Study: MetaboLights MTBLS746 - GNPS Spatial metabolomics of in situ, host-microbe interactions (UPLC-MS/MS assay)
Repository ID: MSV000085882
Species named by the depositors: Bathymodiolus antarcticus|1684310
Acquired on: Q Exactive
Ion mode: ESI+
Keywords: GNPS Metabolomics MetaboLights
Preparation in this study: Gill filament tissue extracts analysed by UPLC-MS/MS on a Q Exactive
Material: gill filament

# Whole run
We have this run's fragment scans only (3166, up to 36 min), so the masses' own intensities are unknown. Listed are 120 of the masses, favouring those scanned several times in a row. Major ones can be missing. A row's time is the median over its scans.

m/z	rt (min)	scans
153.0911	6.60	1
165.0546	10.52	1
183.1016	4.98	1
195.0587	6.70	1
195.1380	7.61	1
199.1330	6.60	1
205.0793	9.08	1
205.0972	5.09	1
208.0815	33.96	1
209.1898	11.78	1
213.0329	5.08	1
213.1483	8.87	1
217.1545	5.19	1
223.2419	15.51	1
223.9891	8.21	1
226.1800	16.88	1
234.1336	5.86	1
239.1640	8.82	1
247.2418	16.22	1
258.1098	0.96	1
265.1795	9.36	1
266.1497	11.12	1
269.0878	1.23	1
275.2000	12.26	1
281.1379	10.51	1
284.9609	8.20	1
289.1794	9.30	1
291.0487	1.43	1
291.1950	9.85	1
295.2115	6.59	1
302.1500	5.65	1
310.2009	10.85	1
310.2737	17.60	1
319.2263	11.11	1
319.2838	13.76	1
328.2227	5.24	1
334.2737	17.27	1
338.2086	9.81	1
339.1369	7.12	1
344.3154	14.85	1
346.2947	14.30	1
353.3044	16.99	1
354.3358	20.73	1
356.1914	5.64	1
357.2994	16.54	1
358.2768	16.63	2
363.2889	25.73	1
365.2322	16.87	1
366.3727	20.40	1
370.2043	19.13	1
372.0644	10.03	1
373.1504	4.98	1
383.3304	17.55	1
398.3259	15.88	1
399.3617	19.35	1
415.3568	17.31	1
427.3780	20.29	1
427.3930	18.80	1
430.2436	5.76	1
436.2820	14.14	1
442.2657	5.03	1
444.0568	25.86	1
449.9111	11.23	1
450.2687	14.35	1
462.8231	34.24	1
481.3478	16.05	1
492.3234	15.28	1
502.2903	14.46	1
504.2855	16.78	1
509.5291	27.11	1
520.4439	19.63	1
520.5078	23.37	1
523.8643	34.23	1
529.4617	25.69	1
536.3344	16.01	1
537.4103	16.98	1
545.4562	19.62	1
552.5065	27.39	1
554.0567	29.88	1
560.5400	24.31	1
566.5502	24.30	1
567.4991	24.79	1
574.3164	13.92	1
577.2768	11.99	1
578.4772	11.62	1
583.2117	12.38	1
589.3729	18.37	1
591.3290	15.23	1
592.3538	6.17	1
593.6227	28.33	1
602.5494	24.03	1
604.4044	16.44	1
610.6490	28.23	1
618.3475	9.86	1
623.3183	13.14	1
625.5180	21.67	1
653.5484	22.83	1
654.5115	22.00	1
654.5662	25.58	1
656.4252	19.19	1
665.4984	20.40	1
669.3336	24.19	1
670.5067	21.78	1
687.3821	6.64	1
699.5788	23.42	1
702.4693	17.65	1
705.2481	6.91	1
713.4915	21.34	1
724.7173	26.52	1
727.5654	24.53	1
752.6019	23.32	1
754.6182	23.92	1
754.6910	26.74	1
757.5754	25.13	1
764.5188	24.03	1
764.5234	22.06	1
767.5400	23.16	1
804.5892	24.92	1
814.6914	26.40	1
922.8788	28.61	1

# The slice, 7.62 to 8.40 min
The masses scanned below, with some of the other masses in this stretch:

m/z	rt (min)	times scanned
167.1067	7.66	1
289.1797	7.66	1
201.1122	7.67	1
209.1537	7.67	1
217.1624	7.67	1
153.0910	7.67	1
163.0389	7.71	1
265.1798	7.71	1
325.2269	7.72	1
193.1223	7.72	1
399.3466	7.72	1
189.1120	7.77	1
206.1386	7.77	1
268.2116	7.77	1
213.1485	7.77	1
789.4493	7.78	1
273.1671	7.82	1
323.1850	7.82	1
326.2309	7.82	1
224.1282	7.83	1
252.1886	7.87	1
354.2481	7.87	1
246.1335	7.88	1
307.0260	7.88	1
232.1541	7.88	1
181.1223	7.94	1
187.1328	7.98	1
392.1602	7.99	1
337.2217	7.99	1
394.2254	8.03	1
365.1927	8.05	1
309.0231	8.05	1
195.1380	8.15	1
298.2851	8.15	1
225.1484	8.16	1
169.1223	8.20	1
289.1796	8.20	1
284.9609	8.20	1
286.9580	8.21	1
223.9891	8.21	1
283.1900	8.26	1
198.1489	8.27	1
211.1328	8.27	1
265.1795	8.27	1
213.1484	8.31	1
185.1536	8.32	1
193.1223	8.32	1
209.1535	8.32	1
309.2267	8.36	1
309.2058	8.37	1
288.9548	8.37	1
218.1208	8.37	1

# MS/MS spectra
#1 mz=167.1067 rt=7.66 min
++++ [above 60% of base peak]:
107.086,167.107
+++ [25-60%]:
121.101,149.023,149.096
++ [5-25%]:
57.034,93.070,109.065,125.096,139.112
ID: Ion formula C10H15O2+; adduct and structure open.
Annotated peaks:
- 167.107 precursor
- 149.096 C10H13O+ loss of H2O
- 139.112 C9H15O+ loss of CO
- 125.096 C8H13O+ loss of C2H2O
- 121.101 C9H13+ loss of CH2O2
- 109.065 C7H9O+ loss of C3H6O
- 107.086 C8H11+ loss of C2H4O2
- 93.070 C7H9+ loss of C3H6O2
- 57.034 C3H5O+

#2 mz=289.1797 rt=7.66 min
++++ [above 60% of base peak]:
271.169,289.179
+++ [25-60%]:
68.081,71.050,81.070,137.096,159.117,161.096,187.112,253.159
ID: Ion formula C18H25O3+; adduct and structure open.
Annotated peaks:
- 289.179 precursor
- 271.169 C18H23O2+ loss of H2O
- 253.159 C18H21O+ loss of 2 H2O
- 187.112 C13H15O+
- 161.096 C11H13O+
- 159.117 C12H15+
- 137.096 C9H13O+
- 81.070 C6H9+
- 71.050 C4H7O+

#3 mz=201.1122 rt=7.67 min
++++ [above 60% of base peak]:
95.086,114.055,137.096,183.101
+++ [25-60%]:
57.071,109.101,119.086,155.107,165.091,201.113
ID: Ion formula C10H17O4+; adduct and structure open.
Annotated peaks:
- 201.113 precursor
- 183.101 C10H15O3+ loss of H2O
- 165.091 C10H13O2+ loss of 2 H2O
- 155.107 C9H15O2+ loss of CH2O2
- 137.096 C9H13O+ loss of CH2O2 + H2O
- 119.086 C9H11+
- 109.101 C8H13+ loss of C2H4O4
- 95.086 C7H11+
- 57.071 C4H9+

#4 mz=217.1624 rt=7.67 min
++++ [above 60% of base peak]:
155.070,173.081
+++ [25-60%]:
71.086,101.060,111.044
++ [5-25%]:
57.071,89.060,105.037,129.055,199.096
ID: No confident match or formula.

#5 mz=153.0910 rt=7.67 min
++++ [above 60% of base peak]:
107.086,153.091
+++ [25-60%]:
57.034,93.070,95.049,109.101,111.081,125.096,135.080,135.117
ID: Ion formula C9H13O2+; adduct and structure open.
Annotated peaks:
- 153.091 precursor
- 135.080 C9H11O+ loss of H2O
- 125.096 C8H13O+ loss of CO
- 111.081 C7H11O+ loss of C2H2O
- 109.101 C8H13+ loss of CO2
- 107.086 C8H11+ loss of CH2O2
- 95.049 C6H7O+ loss of C3H6O
- 93.070 C7H9+ loss of C2H4O2
- 57.034 C3H5O+ loss of C6H8O

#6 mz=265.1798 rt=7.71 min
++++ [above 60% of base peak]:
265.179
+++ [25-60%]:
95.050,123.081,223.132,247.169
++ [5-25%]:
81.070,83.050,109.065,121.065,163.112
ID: Ion formula C16H25O3+; adduct and structure open.
Annotated peaks:
- 265.179 precursor
- 247.169 C16H23O2+ loss of H2O
- 163.112 C11H15O+
- 123.081 C8H11O+
- 121.065 C8H9O+
- 109.065 C7H9O+
- 95.050 C6H7O+
- 83.050 C5H7O+
- 81.070 C6H9+

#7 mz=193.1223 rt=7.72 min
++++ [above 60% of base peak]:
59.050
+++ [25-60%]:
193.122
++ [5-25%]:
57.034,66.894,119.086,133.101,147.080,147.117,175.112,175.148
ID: Ion formula C12H17O2+; adduct and structure open.
Annotated peaks:
- 193.122 precursor
- 175.112 C12H15O+ loss of H2O
- 147.117 C11H15+ loss of CH2O2
- 147.080 C10H11O+ loss of C2H6O
- 133.101 C10H13+ loss of C2H4O2
- 119.086 C9H11+ loss of C3H6O2
- 59.050 C3H7O+
- 57.034 C3H5O+

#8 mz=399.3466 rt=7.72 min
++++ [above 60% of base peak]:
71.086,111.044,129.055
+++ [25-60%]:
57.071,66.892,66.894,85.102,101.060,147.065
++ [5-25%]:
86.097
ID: Small ions: 129.055 C6H9O3+, 111.044 C6H7O2+, 101.060 C5H9O2+, 86.097 C5H12N+, 85.102 C6H13+.

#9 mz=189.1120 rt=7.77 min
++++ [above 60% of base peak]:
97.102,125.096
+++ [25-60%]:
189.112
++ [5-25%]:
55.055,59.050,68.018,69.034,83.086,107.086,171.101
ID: Ion formula C9H17O4+; adduct and structure open. Likely class: Fatty Acyls.
Annotated peaks:
- 189.112 precursor
- 171.101 C9H15O3+ loss of H2O
- 125.096 C8H13O+ loss of CH2O2 + H2O
- 107.086 C8H11+
- 97.102 C7H13+ loss of C2H4O4
- 83.086 C6H11+
- 69.034 C4H5O+
- 59.050 C3H7O+
- 55.055 C4H7+

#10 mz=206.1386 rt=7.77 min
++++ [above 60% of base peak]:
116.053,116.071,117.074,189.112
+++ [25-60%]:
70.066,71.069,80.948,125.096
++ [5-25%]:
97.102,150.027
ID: Ion formula C9H20NO4+; adduct and structure open.

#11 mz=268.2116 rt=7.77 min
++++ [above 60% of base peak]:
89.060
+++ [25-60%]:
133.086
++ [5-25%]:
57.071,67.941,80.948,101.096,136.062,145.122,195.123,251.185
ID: [M+NH4]+ of C12H26O5, probably Tetraethyleneglycol monobutyl ether, CCCCOCCOCCOCCOCCO. Likely class: Organooxygen compounds.
Ranked candidates for C12H26O5 [M+NH4]+:
- Tetraethyleneglycol monobutyl ether, CCCCOCCOCCOCCOCCO (0.89)
- something else (0.11)
Annotated peaks:
- 195.123 C8H19O5+ (*OCCOCCOCCOCCO)
- 145.122 C8H17O2+ (*CCOCCOCCCC)
- 133.086 C6H13O3+ (*CCOCCOCCO)
- 101.096 C6H13O+ (*CCOCCCC)
- 89.060 C4H9O2+ (*CCOCCO)
- 57.071 C4H9+ (*CCCC)

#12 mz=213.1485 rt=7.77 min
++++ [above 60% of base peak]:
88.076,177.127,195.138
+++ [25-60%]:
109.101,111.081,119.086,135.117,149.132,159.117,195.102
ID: C12H21O3+; most likely C12H20O3 as [M+H]+. No structure assigned.
Annotated peaks:
- 195.138 C12H19O2+ loss of H2O
- 177.127 C12H17O+ loss of 2 H2O
- 159.117 C12H15+ loss of 3 H2O
- 149.132 C11H17+ loss of CH2O2 + H2O
- 135.117 C10H15+ loss of C2H6O3
- 119.086 C9H11+
- 111.081 C7H11O+
- 109.101 C8H13+

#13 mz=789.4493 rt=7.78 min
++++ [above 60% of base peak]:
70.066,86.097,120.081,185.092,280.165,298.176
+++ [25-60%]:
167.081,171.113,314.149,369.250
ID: C38H61N8O10+; most likely C38H60N8O10 as [M+H]+. No structure assigned. Likely class: Polypeptides.
Annotated peaks:
- 314.149 C15H18N6O2+•
- 298.176 C12H22N6O3+•
- 280.165 C12H20N6O2+•
- 185.092 C8H13N2O3+
- 171.113 C8H15N2O2+
- 167.081 C8H11N2O2+
- 120.081 C8H10N+
- 86.097 C5H12N+
- 70.066 C4H8N+

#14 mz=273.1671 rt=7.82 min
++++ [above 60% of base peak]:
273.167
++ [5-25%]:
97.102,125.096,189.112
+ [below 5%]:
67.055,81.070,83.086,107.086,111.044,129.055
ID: Elutes with scan 11, and the two masses fit one molecule, C12H26O5, as [M+NH4]+ there and [M+Na]+ here. The ion is then C12H26NaO5+.
Annotated peaks:
- 273.167 precursor
- 189.112 C9H17O4+
- 129.055 C6H9O3+
- 125.096 C8H13O+
- 111.044 C6H7O2+
- 107.086 C8H11+
- 97.102 C7H13+
- 83.086 C6H11+
- 81.070 C6H9+
- 67.055 C5H7+

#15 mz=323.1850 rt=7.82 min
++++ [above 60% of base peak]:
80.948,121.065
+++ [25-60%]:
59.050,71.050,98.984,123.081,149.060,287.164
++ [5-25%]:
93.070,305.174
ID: C18H27O5+; most likely C18H26O5 as [M+H]+. No structure assigned.
Annotated peaks:
- 149.060 C9H9O2+
- 123.081 C8H11O+
- 121.065 C8H9O+
- 93.070 C7H9+
- 71.050 C4H7O+
- 59.050 C3H7O+

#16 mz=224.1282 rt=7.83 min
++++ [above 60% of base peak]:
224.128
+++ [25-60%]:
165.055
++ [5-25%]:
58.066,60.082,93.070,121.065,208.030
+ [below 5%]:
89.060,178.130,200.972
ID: Ion formula C12H18NO3+; adduct and structure open.
Annotated peaks:
- 224.128 precursor
- 165.055 C9H9O3+ loss of C3H9N
- 121.065 C8H9O+
- 93.070 C7H9+
- 60.082 C3H10N+
- 58.066 C3H8N+

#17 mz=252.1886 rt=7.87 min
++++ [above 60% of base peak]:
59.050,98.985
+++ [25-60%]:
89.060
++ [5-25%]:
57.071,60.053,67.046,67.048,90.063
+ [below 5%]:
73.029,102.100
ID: Ion formula C12H27O5+; adduct and structure open. The selected precursor is its M+1 isotope peak.

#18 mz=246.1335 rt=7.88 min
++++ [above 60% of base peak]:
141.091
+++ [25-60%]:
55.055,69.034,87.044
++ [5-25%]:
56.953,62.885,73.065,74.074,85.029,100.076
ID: Ion formula C11H20NO5+; adduct and structure open.
Annotated peaks:
- 141.091 C8H13O2+
- 87.044 C4H7O2+
- 85.029 C4H5O2+
- 73.065 C4H9O+
- 69.034 C4H5O+
- 55.055 C4H7+

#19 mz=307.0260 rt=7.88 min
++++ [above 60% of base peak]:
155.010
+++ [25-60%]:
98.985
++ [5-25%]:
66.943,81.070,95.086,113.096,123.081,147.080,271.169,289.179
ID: Small ions: 95.086 C7H11+, 81.070 C6H9+.

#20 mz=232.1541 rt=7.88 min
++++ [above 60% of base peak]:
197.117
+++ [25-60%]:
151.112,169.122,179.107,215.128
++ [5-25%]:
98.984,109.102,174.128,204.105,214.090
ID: Ion formula C11H22NO4+; adduct and structure open.
Annotated peaks:
- 215.128 C11H19O4+ loss of NH3
- 197.117 C11H17O3+ loss of H2O + NH3
- 179.107 C11H15O2+ loss of 2 H2O + NH3
- 169.122 C10H17O2+ loss of CH5NO2
- 151.112 C10H15O+
- 109.102 C8H13+

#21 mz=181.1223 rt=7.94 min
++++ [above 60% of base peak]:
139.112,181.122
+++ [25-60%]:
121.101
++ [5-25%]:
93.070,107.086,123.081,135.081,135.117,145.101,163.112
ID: Ion formula C11H17O2+; adduct and structure open.
Annotated peaks:
- 181.122 precursor
- 163.112 C11H15O+ loss of H2O
- 145.101 C11H13+ loss of 2 H2O
- 139.112 C9H15O+ loss of C2H2O
- 135.117 C10H15+ loss of CH2O2
- 135.081 C9H11O+ loss of C2H6O
- 123.081 C8H11O+ loss of C3H6O
- 121.101 C9H13+ loss of C2H4O2
- 107.086 C8H11+ loss of C3H6O2
- 93.070 C7H9+ loss of C4H8O2

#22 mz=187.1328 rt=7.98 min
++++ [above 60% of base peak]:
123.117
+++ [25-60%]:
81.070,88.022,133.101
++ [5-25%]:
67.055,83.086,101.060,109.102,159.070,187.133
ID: Ion formula C10H19O3+; adduct and structure open.
Annotated peaks:
- 187.133 precursor
- 133.101 C10H13+ loss of 3 H2O
- 123.117 C9H15+ loss of CH2O2 + H2O
- 109.102 C8H13+ loss of C2H6O3
- 101.060 C5H9O2+ loss of C5H10O
- 83.086 C6H11+
- 81.070 C6H9+
- 67.055 C5H7+

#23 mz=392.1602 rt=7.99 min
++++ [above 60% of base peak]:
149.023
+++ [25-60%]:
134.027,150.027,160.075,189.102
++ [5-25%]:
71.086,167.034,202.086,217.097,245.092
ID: C22H22N3O4+; most likely C22H21N3O4 as [M+H]+. No structure assigned.
Ranked candidates for C22H21N3O4 [M+H]+:
- N#CCCOc1ccc(C2OC(c3c[nH]c4ccccc34)C(=O)NC2CO)cc1 (0.34)
- something else (0.66)
Annotated peaks:
- 245.092 C13H13N2O3+
- 217.097 C12H13N2O2+
- 189.102 C11H13N2O+
- 167.034 C8H7O4+
- 160.075 C10H10NO+
- 149.023 C8H5O3+
- 71.086 C5H11+

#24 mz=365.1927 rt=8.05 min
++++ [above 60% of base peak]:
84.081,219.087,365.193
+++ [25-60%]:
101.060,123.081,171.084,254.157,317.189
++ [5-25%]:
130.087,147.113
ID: C16H33N2O3S2+; most likely C16H32N2O3S2 as [M+H]+. No structure assigned. Likely class: Carboxylic acids and derivatives.
Ranked candidates for C16H32N2O3S2 [M+H]+:
- CSCCC(CCCCC(=O)NCCCCC(N)C(=O)O)SC (in silico) (0.18)
- something else (0.82)
Annotated peaks:
- 365.193 precursor
- 254.157 C14H24NOS+
- 219.087 C10H19OS2+
- 171.084 C9H15OS+
- 147.113 C6H15N2O2+
- 130.087 C6H12NO2+
- 123.081 C8H11O+
- 101.060 C5H9O2+
- 84.081 C5H10N+

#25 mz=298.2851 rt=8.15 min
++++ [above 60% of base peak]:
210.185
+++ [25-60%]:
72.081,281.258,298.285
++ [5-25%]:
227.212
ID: C17H36N3O+; most likely C17H35N3O as [M+H]+. No structure assigned. Likely class: Carboximidic acids and derivatives.
Annotated peaks:
- 298.285 precursor
- 281.258 C17H33N2O+ loss of NH3
- 227.212 C13H27N2O+ loss of C4H9N
- 210.185 C13H24NO+ loss of C4H12N2
- 72.081 C4H10N+

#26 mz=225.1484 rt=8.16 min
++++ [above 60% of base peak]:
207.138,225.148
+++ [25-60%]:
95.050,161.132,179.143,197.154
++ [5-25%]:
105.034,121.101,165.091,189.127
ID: Ion formula C13H21O3+; adduct and structure open.
Annotated peaks:
- 225.148 precursor
- 207.138 C13H19O2+ loss of H2O
- 197.154 C12H21O2+ loss of CO
- 189.127 C13H17O+ loss of 2 H2O
- 179.143 C12H19O+ loss of CH2O2
- 165.091 C10H13O2+ loss of C3H8O
- 161.132 C12H17+ loss of CH2O2 + H2O
- 121.101 C9H13+
- 105.034 C7H5O+
- 95.050 C6H7O+

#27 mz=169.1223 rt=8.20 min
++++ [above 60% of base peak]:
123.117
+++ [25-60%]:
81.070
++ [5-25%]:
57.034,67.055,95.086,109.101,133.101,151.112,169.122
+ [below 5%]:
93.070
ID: C10H17O2+; most likely C10H16O2 as [M+H]+. No structure assigned.
Ranked candidates for C10H16O2 [M+H]+:
- Chrysanthemic acid, CC(C)=CC1C(C(=O)O)C1(C)C (0.10)
- CC1COC(=O)C2C(C)CCC12 (0.07)
- something else (0.83)
Annotated peaks:
- 169.122 precursor
- 151.112 C10H15O+ loss of H2O
- 133.101 C10H13+ loss of 2 H2O
- 123.117 C9H15+ loss of CH2O2
- 109.101 C8H13+ loss of C2H4O2
- 95.086 C7H11+ loss of C3H6O2
- 93.070 C7H9+ loss of C3H8O2
- 81.070 C6H9+ loss of C4H8O2
- 67.055 C5H7+
- 57.034 C3H5O+

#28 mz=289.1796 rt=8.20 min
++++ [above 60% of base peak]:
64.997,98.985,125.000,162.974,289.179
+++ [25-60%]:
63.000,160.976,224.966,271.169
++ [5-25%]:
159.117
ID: Ion formula probably C18H25O3+. Much of the strong signal is not assigned to this ion.

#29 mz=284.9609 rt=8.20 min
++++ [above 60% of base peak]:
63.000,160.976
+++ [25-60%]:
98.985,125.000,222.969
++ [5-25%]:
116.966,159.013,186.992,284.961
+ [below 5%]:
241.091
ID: Level 2: Tris(2-chloroethyl) phosphate | C6H12Cl3O4P | [M+H]+ | O=P(OCCCl)(OCCCl)OCCCl. (Organic acids and derivatives > Organic phosphoric acids and derivatives)

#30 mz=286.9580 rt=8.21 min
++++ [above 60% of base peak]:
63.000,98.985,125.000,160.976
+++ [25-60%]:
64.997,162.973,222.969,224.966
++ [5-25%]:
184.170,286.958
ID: C6H13Cl3O4P+; most likely C6H12Cl3O4P as [M+H]+. No structure assigned. Likely class: Organic phosphoric acids and derivatives. The selected precursor is its M+2 isotope peak.

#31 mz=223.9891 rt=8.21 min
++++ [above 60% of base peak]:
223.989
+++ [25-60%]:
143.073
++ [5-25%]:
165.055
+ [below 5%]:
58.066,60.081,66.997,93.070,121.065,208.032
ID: Unknown.

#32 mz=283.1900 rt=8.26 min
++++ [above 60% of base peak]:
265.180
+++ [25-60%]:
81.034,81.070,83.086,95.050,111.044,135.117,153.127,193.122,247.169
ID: C16H27O4+; most likely C16H26O4 as [M+H]+. No structure assigned.
Annotated peaks:
- 265.180 C16H25O3+ loss of H2O
- 247.169 C16H23O2+ loss of 2 H2O
- 193.122 C12H17O2+ loss of C4H10O2
- 153.127 C10H17O+
- 135.117 C10H15+
- 111.044 C6H7O2+
- 95.050 C6H7O+
- 83.086 C6H11+
- 81.070 C6H9+
- 81.034 C5H5O+

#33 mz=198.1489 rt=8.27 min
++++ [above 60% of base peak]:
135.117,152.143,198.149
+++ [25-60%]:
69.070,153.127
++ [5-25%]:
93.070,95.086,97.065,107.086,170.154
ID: Ion formula C11H20NO2+; adduct and structure open.
Annotated peaks:
- 198.149 precursor
- 170.154 C10H20NO+ loss of CO
- 153.127 C10H17O+ loss of CH3NO
- 152.143 C10H18N+ loss of CH2O2
- 135.117 C10H15+ loss of CH5NO2
- 107.086 C8H11+ loss of C3H9NO2
- 97.065 C6H9O+
- 95.086 C7H11+
- 93.070 C7H9+
- 69.070 C5H9+

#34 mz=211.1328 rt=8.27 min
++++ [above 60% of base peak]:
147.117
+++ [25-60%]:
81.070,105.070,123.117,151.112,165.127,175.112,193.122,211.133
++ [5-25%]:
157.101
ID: Ion formula C12H19O3+; adduct and structure open.
Annotated peaks:
- 211.133 precursor
- 193.122 C12H17O2+ loss of H2O
- 175.112 C12H15O+ loss of 2 H2O
- 165.127 C11H17O+ loss of CH2O2
- 157.101 C12H13+ loss of 3 H2O
- 151.112 C10H15O+ loss of C2H4O2
- 147.117 C11H15+ loss of CH2O2 + H2O
- 123.117 C9H15+ loss of C3H4O3
- 105.070 C8H9+
- 81.070 C6H9+

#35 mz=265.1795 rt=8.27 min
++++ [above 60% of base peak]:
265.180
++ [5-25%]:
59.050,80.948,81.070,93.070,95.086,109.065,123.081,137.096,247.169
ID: Comes out with scan 32, and the two masses fit one molecule, C16H26O4, as [M+H]+ there and [M+H-H2O]+ here. The ion is then C16H25O3+.
Annotated peaks:
- 265.180 precursor
- 247.169 C16H23O2+ loss of H2O
- 137.096 C9H13O+
- 123.081 C8H11O+
- 109.065 C7H9O+
- 95.086 C7H11+
- 93.070 C7H9+
- 81.070 C6H9+
- 59.050 C3H7O+

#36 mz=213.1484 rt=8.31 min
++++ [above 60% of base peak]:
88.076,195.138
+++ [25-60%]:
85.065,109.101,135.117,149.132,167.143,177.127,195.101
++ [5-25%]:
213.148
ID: C12H21O3+; most likely C12H20O3 as [M+H]+. No structure assigned.
Annotated peaks:
- 213.148 precursor
- 195.138 C12H19O2+ loss of H2O
- 177.127 C12H17O+ loss of 2 H2O
- 167.143 C11H19O+ loss of CH2O2
- 149.132 C11H17+ loss of CH2O2 + H2O
- 135.117 C10H15+ loss of C2H6O3
- 109.101 C8H13+
- 85.065 C5H9O+

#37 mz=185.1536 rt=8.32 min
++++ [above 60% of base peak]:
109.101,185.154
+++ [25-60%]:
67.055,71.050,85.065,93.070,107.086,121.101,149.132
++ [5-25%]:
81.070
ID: C11H21O2+; most likely C11H20O2 as [M+H]+. No structure assigned.
Annotated peaks:
- 185.154 precursor
- 149.132 C11H17+ loss of 2 H2O
- 121.101 C9H13+
- 109.101 C8H13+ loss of C3H8O2
- 107.086 C8H11+
- 93.070 C7H9+
- 85.065 C5H9O+
- 81.070 C6H9+
- 71.050 C4H7O+
- 67.055 C5H7+

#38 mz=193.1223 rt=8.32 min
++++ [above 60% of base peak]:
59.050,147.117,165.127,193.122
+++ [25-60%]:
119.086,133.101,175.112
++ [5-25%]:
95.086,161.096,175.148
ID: Ion formula C12H17O2+; adduct and structure open.
Annotated peaks:
- 193.122 precursor
- 175.112 C12H15O+ loss of H2O
- 165.127 C11H17O+ loss of CO
- 161.096 C11H13O+ loss of CH4O
- 147.117 C11H15+ loss of CH2O2
- 133.101 C10H13+ loss of C2H4O2
- 119.086 C9H11+ loss of C3H6O2
- 95.086 C7H11+ loss of C5H6O2
- 59.050 C3H7O+

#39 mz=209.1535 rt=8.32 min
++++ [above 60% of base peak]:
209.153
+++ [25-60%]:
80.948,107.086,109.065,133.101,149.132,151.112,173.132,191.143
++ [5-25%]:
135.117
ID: Ion formula C13H21O2+; adduct and structure open.
Ranked candidates for C13H20O2 [M+H]+:
- CC(=O)C=CC12OC1(C)CCCC2(C)C (0.11)
- 3,3,5-trimethyl-4-[(E)-3-oxobut-1-enyl]cyclohexan-1-one, CC(=O)C=CC1C(C)CC(=O)CC1(C)C (0.03)
- something else (0.86)
Annotated peaks:
- 209.153 precursor
- 191.143 C13H19O+ loss of H2O
- 173.132 C13H17+ loss of 2 H2O
- 151.112 C10H15O+ loss of C3H6O
- 149.132 C11H17+ loss of C2H4O2
- 135.117 C10H15+ loss of C3H6O2
- 133.101 C10H13+ loss of C3H8O2
- 109.065 C7H9O+
- 107.086 C8H11+

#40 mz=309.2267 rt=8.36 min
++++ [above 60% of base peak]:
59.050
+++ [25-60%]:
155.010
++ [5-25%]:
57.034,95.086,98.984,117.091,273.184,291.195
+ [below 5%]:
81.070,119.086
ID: C15H33O6+; most likely C15H32O6 as [M+H]+. No structure assigned. Likely class: Organooxygen compounds.
Annotated peaks:
- 119.086 C9H11+
- 117.091 C6H13O2+
- 95.086 C7H11+
- 81.070 C6H9+
- 59.050 C3H7O+
- 57.034 C3H5O+

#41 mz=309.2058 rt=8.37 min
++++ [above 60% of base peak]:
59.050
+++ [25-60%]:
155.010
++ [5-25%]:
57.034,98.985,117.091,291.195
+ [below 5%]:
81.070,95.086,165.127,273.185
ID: Ion formula C18H29O4+; adduct and structure open.
Annotated peaks:
- 291.195 C18H27O3+ loss of H2O
- 273.185 C18H25O2+ loss of 2 H2O
- 165.127 C11H17O+
- 117.091 C6H13O2+
- 95.086 C7H11+
- 81.070 C6H9+
- 59.050 C3H7O+
- 57.034 C3H5O+

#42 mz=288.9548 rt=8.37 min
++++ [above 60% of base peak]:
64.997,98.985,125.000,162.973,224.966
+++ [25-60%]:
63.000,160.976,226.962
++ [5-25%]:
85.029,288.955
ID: Small ions: 85.029 C4H5O2+.

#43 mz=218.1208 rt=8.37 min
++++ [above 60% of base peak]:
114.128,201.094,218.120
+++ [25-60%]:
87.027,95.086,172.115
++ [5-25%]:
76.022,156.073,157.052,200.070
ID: C10H20NO2S+; most likely C10H19NO2S as [M+H]+. No structure assigned. Likely class: Carboxylic acids and derivatives.
Ranked candidates for C10H19NO2S [M+H]+:
- 2-hexyl-1,3-thiazolidine-4-carboxylic acid, CCCCCCC1NC(C(=O)O)CS1 (0.38)
- something else (0.62)
Annotated peaks:
- 218.120 precursor
- 201.094 C10H17O2S+ loss of NH3
- 172.115 C9H18NS+ loss of CH2O2
- 114.128 C7H16N+
- 95.086 C7H11+
- 87.027 C4H7S+
- 76.022 C2H6NS+

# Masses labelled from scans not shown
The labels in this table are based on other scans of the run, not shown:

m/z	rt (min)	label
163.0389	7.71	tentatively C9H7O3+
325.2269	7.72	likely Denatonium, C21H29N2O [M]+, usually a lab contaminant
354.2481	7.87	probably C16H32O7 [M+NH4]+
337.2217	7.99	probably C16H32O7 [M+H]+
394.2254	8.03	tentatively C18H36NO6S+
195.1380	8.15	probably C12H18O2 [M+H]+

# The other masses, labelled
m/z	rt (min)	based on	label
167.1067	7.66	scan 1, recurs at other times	C10H15O2+ (perhaps background, or a peak's tail)
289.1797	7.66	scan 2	C18H25O3+
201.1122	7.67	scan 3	C10H17O4+
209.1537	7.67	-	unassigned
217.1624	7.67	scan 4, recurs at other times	unassigned (perhaps background, or a peak's tail)
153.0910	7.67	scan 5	C9H13O2+
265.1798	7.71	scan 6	C16H25O3+
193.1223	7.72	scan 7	C12H17O2+
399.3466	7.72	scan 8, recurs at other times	unassigned (perhaps background, or a peak's tail)
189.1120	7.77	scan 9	C9H17O4+
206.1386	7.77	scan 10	probably C9H20NO4+
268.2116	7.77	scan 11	likely Tetraethyleneglycol monobutyl ether, C12H26O5 [M+NH4]+, usually a lab contaminant
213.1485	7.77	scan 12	probably C12H20O3 [M+H]+
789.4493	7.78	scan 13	probably C38H60N8O10 [M+H]+
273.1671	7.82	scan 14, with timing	probably [M+Na]+ of the molecule that gives 268.2116 (likely Tetraethyleneglycol monobutyl ether), usually a lab contaminant
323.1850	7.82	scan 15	probably C18H26O5 [M+H]+
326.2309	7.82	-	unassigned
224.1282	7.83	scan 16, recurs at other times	C12H18NO3+ (perhaps background, or a peak's tail)
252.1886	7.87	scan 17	perhaps an isotope peak of C12H27O5+
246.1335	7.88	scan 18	C11H20NO5+
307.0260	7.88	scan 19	unassigned
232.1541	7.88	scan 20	C11H22NO4+
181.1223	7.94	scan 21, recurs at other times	C11H17O2+ (perhaps background, or a peak's tail)
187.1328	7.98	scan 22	C10H19O3+
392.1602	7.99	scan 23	probably C22H21N3O4 [M+H]+
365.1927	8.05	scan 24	probably C16H32N2O3S2 [M+H]+
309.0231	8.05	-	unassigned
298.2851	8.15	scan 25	probably C17H35N3O [M+H]+
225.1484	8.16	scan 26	C13H21O3+
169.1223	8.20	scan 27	probably C10H16O2 [M+H]+
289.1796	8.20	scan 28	tentatively C18H25O3+ (the spectrum may be mixed)
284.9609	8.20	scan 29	putatively Tris(2-chloroethyl) phosphate, C6H12Cl3O4P [M+H]+, usually a lab contaminant
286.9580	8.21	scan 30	perhaps an isotope peak of C6H13Cl3O4P+
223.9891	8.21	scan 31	unassigned
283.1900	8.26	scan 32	probably C16H26O4 [M+H]+
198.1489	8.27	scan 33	C11H20NO2+
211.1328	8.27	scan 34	C12H19O3+
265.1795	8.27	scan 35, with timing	probably [M+H-H2O]+ of the molecule that gives 283.1900 (C16H26O4)
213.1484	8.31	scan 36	probably C12H20O3 [M+H]+
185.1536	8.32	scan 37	probably C11H20O2 [M+H]+
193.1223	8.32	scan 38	C12H17O2+
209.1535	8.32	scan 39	C13H21O2+
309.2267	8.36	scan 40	probably C15H32O6 [M+H]+
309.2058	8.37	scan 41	C18H29O4+
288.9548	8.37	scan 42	unassigned
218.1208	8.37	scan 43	probably C10H19NO2S [M+H]+

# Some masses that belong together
- At 7.77 min, 2 masses probably come from one molecule, likely Tetraethyleneglycol monobutyl ether (C12H26O5), usually a lab contaminant: 268.2116 [M+NH4]+ and 273.1671 [M+Na]+.
- At 8.26 min, 2 masses probably come from one molecule, C16H26O4: 283.1900 [M+H]+ and 265.1795 [M+H-H2O]+.